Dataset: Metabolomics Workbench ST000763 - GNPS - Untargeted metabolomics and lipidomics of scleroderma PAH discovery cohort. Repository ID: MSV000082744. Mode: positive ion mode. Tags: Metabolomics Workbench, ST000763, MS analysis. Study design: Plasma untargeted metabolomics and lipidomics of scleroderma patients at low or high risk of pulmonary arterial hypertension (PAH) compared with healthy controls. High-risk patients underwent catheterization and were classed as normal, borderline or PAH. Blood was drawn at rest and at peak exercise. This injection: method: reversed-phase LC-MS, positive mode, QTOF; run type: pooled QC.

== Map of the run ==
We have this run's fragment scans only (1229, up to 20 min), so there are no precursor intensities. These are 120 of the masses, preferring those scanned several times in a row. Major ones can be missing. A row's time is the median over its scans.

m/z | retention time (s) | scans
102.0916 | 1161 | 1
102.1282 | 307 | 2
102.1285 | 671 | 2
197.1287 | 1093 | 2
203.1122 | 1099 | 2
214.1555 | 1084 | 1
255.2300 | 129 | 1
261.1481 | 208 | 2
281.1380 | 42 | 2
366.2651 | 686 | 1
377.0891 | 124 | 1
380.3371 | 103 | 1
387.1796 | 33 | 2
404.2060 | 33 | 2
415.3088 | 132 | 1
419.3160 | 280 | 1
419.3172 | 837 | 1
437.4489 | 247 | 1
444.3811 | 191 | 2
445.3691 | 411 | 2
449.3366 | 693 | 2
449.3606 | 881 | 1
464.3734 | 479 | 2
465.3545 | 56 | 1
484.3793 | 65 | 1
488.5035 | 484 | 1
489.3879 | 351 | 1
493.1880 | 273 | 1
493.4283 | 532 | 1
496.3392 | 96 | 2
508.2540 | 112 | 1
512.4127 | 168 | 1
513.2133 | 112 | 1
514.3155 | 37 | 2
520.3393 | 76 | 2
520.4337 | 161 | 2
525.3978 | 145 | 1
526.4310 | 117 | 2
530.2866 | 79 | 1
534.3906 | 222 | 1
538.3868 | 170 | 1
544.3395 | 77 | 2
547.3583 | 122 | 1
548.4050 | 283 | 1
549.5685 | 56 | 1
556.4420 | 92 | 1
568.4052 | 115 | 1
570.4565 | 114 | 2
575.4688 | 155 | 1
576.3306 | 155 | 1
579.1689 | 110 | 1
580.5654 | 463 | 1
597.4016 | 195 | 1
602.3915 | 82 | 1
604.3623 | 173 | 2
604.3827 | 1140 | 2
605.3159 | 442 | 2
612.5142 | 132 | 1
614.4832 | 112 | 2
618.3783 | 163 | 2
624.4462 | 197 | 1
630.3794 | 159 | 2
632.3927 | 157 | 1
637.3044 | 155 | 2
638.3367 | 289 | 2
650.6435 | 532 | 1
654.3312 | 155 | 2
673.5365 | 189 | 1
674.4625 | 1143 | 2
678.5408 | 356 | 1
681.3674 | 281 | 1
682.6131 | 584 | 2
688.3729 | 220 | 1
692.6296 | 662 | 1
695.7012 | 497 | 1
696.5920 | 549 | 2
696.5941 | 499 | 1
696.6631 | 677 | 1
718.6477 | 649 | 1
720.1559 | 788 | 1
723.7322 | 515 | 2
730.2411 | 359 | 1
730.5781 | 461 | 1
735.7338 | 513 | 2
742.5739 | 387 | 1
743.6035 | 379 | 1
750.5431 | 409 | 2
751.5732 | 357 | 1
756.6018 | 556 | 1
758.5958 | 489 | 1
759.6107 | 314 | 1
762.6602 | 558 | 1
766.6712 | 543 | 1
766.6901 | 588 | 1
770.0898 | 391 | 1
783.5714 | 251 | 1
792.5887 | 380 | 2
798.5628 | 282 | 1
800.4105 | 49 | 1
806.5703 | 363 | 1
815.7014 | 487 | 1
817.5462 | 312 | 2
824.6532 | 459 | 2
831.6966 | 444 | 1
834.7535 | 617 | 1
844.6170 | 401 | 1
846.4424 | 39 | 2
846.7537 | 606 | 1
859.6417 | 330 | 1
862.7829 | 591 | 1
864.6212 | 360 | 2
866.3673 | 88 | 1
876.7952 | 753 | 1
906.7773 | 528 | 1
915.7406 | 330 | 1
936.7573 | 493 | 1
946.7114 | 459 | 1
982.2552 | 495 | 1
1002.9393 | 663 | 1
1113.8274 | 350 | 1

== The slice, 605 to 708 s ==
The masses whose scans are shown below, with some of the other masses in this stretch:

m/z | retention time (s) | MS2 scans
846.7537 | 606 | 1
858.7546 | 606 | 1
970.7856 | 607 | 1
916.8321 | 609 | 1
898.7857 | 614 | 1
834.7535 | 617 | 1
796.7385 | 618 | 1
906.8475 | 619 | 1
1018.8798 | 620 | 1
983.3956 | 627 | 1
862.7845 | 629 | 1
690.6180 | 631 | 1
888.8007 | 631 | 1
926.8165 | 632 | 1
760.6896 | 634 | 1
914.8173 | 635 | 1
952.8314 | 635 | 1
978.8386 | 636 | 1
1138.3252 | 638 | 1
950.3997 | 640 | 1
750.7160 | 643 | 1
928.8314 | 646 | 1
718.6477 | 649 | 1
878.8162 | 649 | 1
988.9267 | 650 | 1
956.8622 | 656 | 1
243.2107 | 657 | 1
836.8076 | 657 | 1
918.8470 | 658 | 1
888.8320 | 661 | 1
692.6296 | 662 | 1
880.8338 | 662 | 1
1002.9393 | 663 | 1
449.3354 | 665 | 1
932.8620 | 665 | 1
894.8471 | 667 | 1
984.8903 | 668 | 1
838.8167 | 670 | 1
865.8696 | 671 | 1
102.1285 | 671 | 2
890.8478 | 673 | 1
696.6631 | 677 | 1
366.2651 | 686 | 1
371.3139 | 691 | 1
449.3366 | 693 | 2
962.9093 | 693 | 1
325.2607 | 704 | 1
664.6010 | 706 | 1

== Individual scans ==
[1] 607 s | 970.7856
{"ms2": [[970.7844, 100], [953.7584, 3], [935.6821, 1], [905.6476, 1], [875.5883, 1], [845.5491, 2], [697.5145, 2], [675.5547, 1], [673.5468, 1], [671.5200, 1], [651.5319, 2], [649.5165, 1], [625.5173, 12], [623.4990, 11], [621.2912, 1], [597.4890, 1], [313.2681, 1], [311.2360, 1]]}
Ion formula C61H105NNaO6+; adduct and structure open. Another ion of the same compound would help confirm this.
Fragment ions: m/z 970.7844 precursor | m/z 953.7584 C61H102NaO6+ (loss of NH3) | m/z 697.5145 C45H70NaO4+ | m/z 671.5200 C40H72NaO6+ | m/z 651.5319 C41H72NaO4+ | m/z 649.5165 C41H70NaO4+ | m/z 623.4990 C39H68NaO4+

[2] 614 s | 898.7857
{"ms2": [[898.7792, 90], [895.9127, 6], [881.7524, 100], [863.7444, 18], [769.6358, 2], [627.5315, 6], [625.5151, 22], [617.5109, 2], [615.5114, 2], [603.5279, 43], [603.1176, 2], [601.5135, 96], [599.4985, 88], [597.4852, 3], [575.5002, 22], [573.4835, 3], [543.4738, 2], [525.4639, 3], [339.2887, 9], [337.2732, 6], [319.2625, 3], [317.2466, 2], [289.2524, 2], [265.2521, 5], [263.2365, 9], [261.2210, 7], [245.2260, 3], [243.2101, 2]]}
Formula only (level 4): ion C57H104NO6+; adduct uncertain.
Fragment ions: m/z 898.7792 precursor | m/z 339.2887 C21H39O3+ | m/z 337.2732 C21H37O3+ | m/z 265.2521 C18H33O+ | m/z 263.2365 C18H31O+ | m/z 261.2210 C18H29O+

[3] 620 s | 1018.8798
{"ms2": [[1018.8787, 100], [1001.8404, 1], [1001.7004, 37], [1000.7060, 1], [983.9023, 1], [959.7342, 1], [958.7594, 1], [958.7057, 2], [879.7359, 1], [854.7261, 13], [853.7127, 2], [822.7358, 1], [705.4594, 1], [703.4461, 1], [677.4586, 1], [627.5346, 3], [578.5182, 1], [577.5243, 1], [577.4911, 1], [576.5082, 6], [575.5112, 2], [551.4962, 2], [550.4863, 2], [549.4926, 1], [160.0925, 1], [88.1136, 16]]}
Tentative composition C66H116NO6+. This scan alone may not settle the call.

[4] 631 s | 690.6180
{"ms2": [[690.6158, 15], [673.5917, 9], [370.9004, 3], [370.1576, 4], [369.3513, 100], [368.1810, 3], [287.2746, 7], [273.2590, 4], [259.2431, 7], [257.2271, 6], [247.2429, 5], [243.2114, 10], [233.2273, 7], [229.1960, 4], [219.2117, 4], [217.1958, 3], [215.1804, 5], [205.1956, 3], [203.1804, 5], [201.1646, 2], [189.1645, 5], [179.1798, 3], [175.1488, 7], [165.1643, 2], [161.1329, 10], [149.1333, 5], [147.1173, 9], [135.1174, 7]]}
Fragments are those of a cholesteryl ester. Mass fits CE 20:4, C47H76O2, as [M+NH4]+.
Fragment ions: m/z 690.6158 precursor | m/z 673.5917 C47H77O2+ (loss of NH3) | m/z 369.3513 C27H45+ | m/z 287.2746 C21H35+ | m/z 273.2590 C20H33+ | m/z 259.2431 C19H31+ | m/z 257.2271 C19H29+ | m/z 247.2429 C18H31+ | m/z 243.2114 C18H27+ | m/z 233.2273 C17H29+ | m/z 229.1960 C17H25+ | m/z 215.1804 C16H23+ | m/z 203.1804 C15H23+ | m/z 189.1645 C14H21+ | m/z 175.1488 C13H19+ | m/z 161.1329 C12H17+ | m/z 149.1333 C11H17+ | m/z 147.1173 C11H15+ | m/z 135.1174 C10H15+

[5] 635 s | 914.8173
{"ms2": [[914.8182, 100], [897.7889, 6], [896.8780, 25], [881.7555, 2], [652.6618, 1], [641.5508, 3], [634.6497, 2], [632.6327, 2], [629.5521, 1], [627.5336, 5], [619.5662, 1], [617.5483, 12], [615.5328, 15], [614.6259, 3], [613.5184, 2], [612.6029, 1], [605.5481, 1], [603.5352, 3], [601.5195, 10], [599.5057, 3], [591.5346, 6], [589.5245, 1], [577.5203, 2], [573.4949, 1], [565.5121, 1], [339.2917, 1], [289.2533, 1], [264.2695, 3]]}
triacylglycerol; TG 55:4; C58H104O6; [M+NH4]+.
Fragment ions: m/z 914.8182 precursor | m/z 897.7889 C58H105O6+ (loss of NH3) | m/z 641.5508 C42H73O4+ | m/z 634.6497 C42H84NO2+ | m/z 632.6327 C42H82NO2+ | m/z 629.5521 C41H73O4+ | m/z 627.5336 C41H71O4+ | m/z 619.5662 C40H75O4+ | m/z 617.5483 C40H73O4+ | m/z 615.5328 C40H71O4+ | m/z 614.6259 C42H80NO+ | m/z 613.5184 C40H69O4+ | m/z 603.5352 C39H71O4+ | m/z 601.5195 C39H69O4+ | m/z 599.5057 C39H67O4+ | m/z 591.5346 C38H71O4+ | m/z 577.5203 C37H69O4+ | m/z 264.2695 C18H34N+

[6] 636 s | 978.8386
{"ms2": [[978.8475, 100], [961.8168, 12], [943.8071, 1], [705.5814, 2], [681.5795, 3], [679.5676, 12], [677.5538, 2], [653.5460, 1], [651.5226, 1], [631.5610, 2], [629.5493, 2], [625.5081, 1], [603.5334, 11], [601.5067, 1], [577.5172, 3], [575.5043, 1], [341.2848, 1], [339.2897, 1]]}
Tentative composition C63H110NO6+. The selected precursor is its M+2 isotope peak.

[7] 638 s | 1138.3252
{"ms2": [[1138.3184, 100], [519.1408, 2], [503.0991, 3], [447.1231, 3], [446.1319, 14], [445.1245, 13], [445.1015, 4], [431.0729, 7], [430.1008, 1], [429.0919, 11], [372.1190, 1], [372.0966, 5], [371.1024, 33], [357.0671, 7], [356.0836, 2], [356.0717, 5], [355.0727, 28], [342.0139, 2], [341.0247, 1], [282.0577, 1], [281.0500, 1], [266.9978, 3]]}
Likely siloxane background ion.

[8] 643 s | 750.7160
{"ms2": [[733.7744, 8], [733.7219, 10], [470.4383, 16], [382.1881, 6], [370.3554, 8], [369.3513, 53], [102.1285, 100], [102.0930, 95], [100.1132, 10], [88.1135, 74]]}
Level 4: C51H92NO2+.
Fragment ions: m/z 470.4383 C32H56NO+ | m/z 369.3513 C27H45+ | m/z 102.1285 C6H16N+ | m/z 100.1132 C6H14N+

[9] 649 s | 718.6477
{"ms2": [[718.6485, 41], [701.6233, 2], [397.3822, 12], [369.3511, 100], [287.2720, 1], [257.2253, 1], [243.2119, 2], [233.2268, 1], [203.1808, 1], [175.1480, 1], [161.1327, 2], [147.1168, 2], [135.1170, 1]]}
Level 3: CE 22:4 | C49H80O2 | [M+NH4]+.
Fragment ions: m/z 718.6485 precursor | m/z 397.3822 C29H49+ | m/z 369.3511 C27H45+

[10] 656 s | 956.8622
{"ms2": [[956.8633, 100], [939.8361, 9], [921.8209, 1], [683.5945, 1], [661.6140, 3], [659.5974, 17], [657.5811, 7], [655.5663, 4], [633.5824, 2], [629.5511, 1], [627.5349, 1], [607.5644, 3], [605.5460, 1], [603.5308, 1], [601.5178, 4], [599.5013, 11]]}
Lipid: TG 58:4 (C61H110O6, [M+NH4]+).
Fragment ions: m/z 956.8633 precursor | m/z 939.8361 C61H111O6+ (loss of NH3) | m/z 661.6140 C43H81O4+ | m/z 659.5974 C43H79O4+ | m/z 657.5811 C43H77O4+ | m/z 655.5663 C43H75O4+ | m/z 633.5824 C41H77O4+ | m/z 627.5349 C41H71O4+ | m/z 607.5644 C39H75O4+ | m/z 601.5178 C39H69O4+ | m/z 599.5013 C39H67O4+

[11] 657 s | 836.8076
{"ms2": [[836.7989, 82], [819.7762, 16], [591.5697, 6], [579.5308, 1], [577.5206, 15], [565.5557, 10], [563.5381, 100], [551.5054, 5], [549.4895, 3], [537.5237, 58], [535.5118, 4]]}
TG O-50:1, C53H102O5, [M+NH4]+ (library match). Class: ether triacylglycerol.
Fragment ions: m/z 836.7989 precursor | m/z 565.5557 C37H73O3+ | m/z 563.5381 C37H71O3+ | m/z 551.5054 C35H67O4+ | m/z 537.5237 C35H69O3+

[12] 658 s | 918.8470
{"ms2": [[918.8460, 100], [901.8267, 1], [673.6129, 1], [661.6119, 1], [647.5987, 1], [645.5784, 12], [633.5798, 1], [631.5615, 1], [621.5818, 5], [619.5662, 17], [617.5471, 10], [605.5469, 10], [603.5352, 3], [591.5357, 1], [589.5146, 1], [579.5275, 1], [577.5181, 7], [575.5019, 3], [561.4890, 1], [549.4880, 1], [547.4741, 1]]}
triacylglycerol; TG 55:2; C58H108O6; [M+NH4]+.
Fragment ions: m/z 918.8460 precursor | m/z 901.8267 C58H109O6+ (loss of NH3) | m/z 661.6119 C43H81O4+ | m/z 647.5987 C42H79O4+ | m/z 621.5818 C40H77O4+ | m/z 619.5662 C40H75O4+ | m/z 603.5352 C39H71O4+ | m/z 591.5357 C38H71O4+ | m/z 577.5181 C37H69O4+ | m/z 575.5019 C37H67O4+ | m/z 549.4880 C35H65O4+

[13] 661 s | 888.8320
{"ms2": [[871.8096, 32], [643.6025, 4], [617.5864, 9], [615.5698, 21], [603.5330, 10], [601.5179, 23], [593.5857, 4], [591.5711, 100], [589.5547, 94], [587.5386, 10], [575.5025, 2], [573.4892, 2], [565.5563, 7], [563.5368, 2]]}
Tentative composition C57H110NO5+.
Fragment ions: m/z 871.8096 C57H107O5+ (loss of NH3) | m/z 617.5864 C41H77O3+ | m/z 615.5698 C41H75O3+ | m/z 603.5330 C39H71O4+ | m/z 591.5711 C39H75O3+ | m/z 589.5547 C39H73O3+ | m/z 587.5386 C39H71O3+ | m/z 565.5563 C37H73O3+

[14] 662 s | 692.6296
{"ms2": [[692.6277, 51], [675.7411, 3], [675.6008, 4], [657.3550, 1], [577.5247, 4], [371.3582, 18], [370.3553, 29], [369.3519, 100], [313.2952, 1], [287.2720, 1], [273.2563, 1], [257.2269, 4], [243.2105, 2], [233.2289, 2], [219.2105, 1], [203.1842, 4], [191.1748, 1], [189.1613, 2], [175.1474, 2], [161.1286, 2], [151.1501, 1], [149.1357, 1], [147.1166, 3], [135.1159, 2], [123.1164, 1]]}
Lipid: CE 20:3 (C47H78O2, [M+NH4]+).
Fragment ions: m/z 692.6277 precursor | m/z 369.3519 C27H45+

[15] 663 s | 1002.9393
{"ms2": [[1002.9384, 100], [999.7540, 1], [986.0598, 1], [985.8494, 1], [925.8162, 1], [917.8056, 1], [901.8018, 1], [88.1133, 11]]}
Tentative composition C64H124NO6+. This scan alone may not settle the call.

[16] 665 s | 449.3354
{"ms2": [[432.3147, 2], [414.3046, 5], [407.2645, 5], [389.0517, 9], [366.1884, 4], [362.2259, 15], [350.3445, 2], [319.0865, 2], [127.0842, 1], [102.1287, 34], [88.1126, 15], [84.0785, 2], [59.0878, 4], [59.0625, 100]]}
By mass alone: 102.1287 C6H16N+, 88.1126 C5H14N+.

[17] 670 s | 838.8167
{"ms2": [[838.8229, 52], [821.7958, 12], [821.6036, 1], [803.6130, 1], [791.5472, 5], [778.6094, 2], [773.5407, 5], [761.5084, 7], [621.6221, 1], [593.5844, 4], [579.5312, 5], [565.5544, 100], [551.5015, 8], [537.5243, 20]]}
Tentative composition C53H108NO5+.
Fragment ions: m/z 838.8229 precursor | m/z 821.7958 C53H105O5+ (loss of NH3) | m/z 565.5544 C37H73O3+ | m/z 537.5243 C35H69O3+

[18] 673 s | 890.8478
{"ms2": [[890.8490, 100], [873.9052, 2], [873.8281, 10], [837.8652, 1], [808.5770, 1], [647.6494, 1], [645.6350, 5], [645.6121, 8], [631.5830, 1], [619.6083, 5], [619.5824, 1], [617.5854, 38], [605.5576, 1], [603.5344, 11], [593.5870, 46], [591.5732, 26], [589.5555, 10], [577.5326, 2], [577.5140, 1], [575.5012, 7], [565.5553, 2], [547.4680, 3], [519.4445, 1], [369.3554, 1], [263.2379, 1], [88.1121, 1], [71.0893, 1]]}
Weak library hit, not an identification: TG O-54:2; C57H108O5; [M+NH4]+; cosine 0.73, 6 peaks.

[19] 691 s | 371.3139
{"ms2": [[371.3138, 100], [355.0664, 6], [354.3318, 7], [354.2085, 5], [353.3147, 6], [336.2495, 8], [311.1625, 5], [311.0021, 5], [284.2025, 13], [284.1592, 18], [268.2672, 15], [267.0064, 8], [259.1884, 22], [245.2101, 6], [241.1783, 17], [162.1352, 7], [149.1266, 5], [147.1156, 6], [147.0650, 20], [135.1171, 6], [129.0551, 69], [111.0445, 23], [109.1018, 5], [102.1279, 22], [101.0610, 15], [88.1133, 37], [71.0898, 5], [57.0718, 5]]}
Tentative composition C22H43O4+. This scan alone may not settle the call.

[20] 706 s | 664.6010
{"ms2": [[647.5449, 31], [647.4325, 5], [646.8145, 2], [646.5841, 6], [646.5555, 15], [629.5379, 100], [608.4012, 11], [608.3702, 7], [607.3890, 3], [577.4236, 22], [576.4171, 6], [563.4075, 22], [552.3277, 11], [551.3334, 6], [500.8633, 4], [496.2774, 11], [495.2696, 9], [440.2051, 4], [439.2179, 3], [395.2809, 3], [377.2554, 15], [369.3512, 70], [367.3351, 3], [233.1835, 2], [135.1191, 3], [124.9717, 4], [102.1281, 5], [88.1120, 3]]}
CE 18:3, C45H74O2, [M+NH4]+; cholesteryl ester by its class-specific fragments. The chain is known only by its carbons and double bonds.
Fragment ions: m/z 369.3512 C27H45+ | m/z 102.1281 C6H16N+

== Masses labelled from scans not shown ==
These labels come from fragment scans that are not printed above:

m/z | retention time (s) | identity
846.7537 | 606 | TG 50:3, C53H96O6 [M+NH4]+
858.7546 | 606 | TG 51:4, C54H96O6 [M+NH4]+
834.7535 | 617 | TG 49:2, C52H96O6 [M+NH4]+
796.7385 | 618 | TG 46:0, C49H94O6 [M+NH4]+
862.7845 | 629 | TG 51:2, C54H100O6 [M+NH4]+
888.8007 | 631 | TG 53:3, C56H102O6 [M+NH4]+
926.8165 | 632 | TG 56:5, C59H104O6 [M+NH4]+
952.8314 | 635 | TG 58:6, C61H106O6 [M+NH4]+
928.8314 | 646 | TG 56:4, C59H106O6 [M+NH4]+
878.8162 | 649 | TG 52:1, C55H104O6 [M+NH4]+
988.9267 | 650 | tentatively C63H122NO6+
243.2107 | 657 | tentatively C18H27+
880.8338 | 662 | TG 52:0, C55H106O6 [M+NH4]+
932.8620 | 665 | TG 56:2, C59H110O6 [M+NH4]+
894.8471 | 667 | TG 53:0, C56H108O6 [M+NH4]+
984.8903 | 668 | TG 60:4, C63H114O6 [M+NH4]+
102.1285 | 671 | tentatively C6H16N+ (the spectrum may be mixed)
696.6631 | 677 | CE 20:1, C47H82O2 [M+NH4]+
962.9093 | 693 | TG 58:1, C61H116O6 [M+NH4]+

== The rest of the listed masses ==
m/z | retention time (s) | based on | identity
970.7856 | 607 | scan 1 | probably C61H105NNaO6+
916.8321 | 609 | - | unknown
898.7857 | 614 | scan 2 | C57H104NO6+
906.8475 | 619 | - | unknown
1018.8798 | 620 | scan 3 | tentatively C66H116NO6+
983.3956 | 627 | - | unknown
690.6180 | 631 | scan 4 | CE 20:4, C47H76O2 [M+NH4]+
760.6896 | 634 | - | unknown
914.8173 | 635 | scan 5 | TG 55:4, C58H104O6 [M+NH4]+
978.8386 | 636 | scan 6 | perhaps an isotope peak of C63H110NO6+
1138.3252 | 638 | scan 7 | probably a siloxane background ion
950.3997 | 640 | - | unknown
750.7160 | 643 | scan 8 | C51H92NO2+
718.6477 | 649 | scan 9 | CE 22:4, C49H80O2 [M+NH4]+
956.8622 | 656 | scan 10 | TG 58:4, C61H110O6 [M+NH4]+
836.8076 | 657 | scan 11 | putatively TG O-50:1, C53H102O5 [M+NH4]+
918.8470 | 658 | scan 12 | TG 55:2, C58H108O6 [M+NH4]+
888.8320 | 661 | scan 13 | tentatively C57H110NO5+
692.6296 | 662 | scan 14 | CE 20:3, C47H78O2 [M+NH4]+
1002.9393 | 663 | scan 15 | tentatively C64H124NO6+
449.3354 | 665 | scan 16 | unknown
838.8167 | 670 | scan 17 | tentatively C53H108NO5+
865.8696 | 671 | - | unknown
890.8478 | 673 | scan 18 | unknown
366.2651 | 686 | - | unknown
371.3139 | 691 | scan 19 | tentatively C22H43O4+
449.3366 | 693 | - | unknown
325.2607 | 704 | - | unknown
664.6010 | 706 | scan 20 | CE 18:3, C45H74O2 [M+NH4]+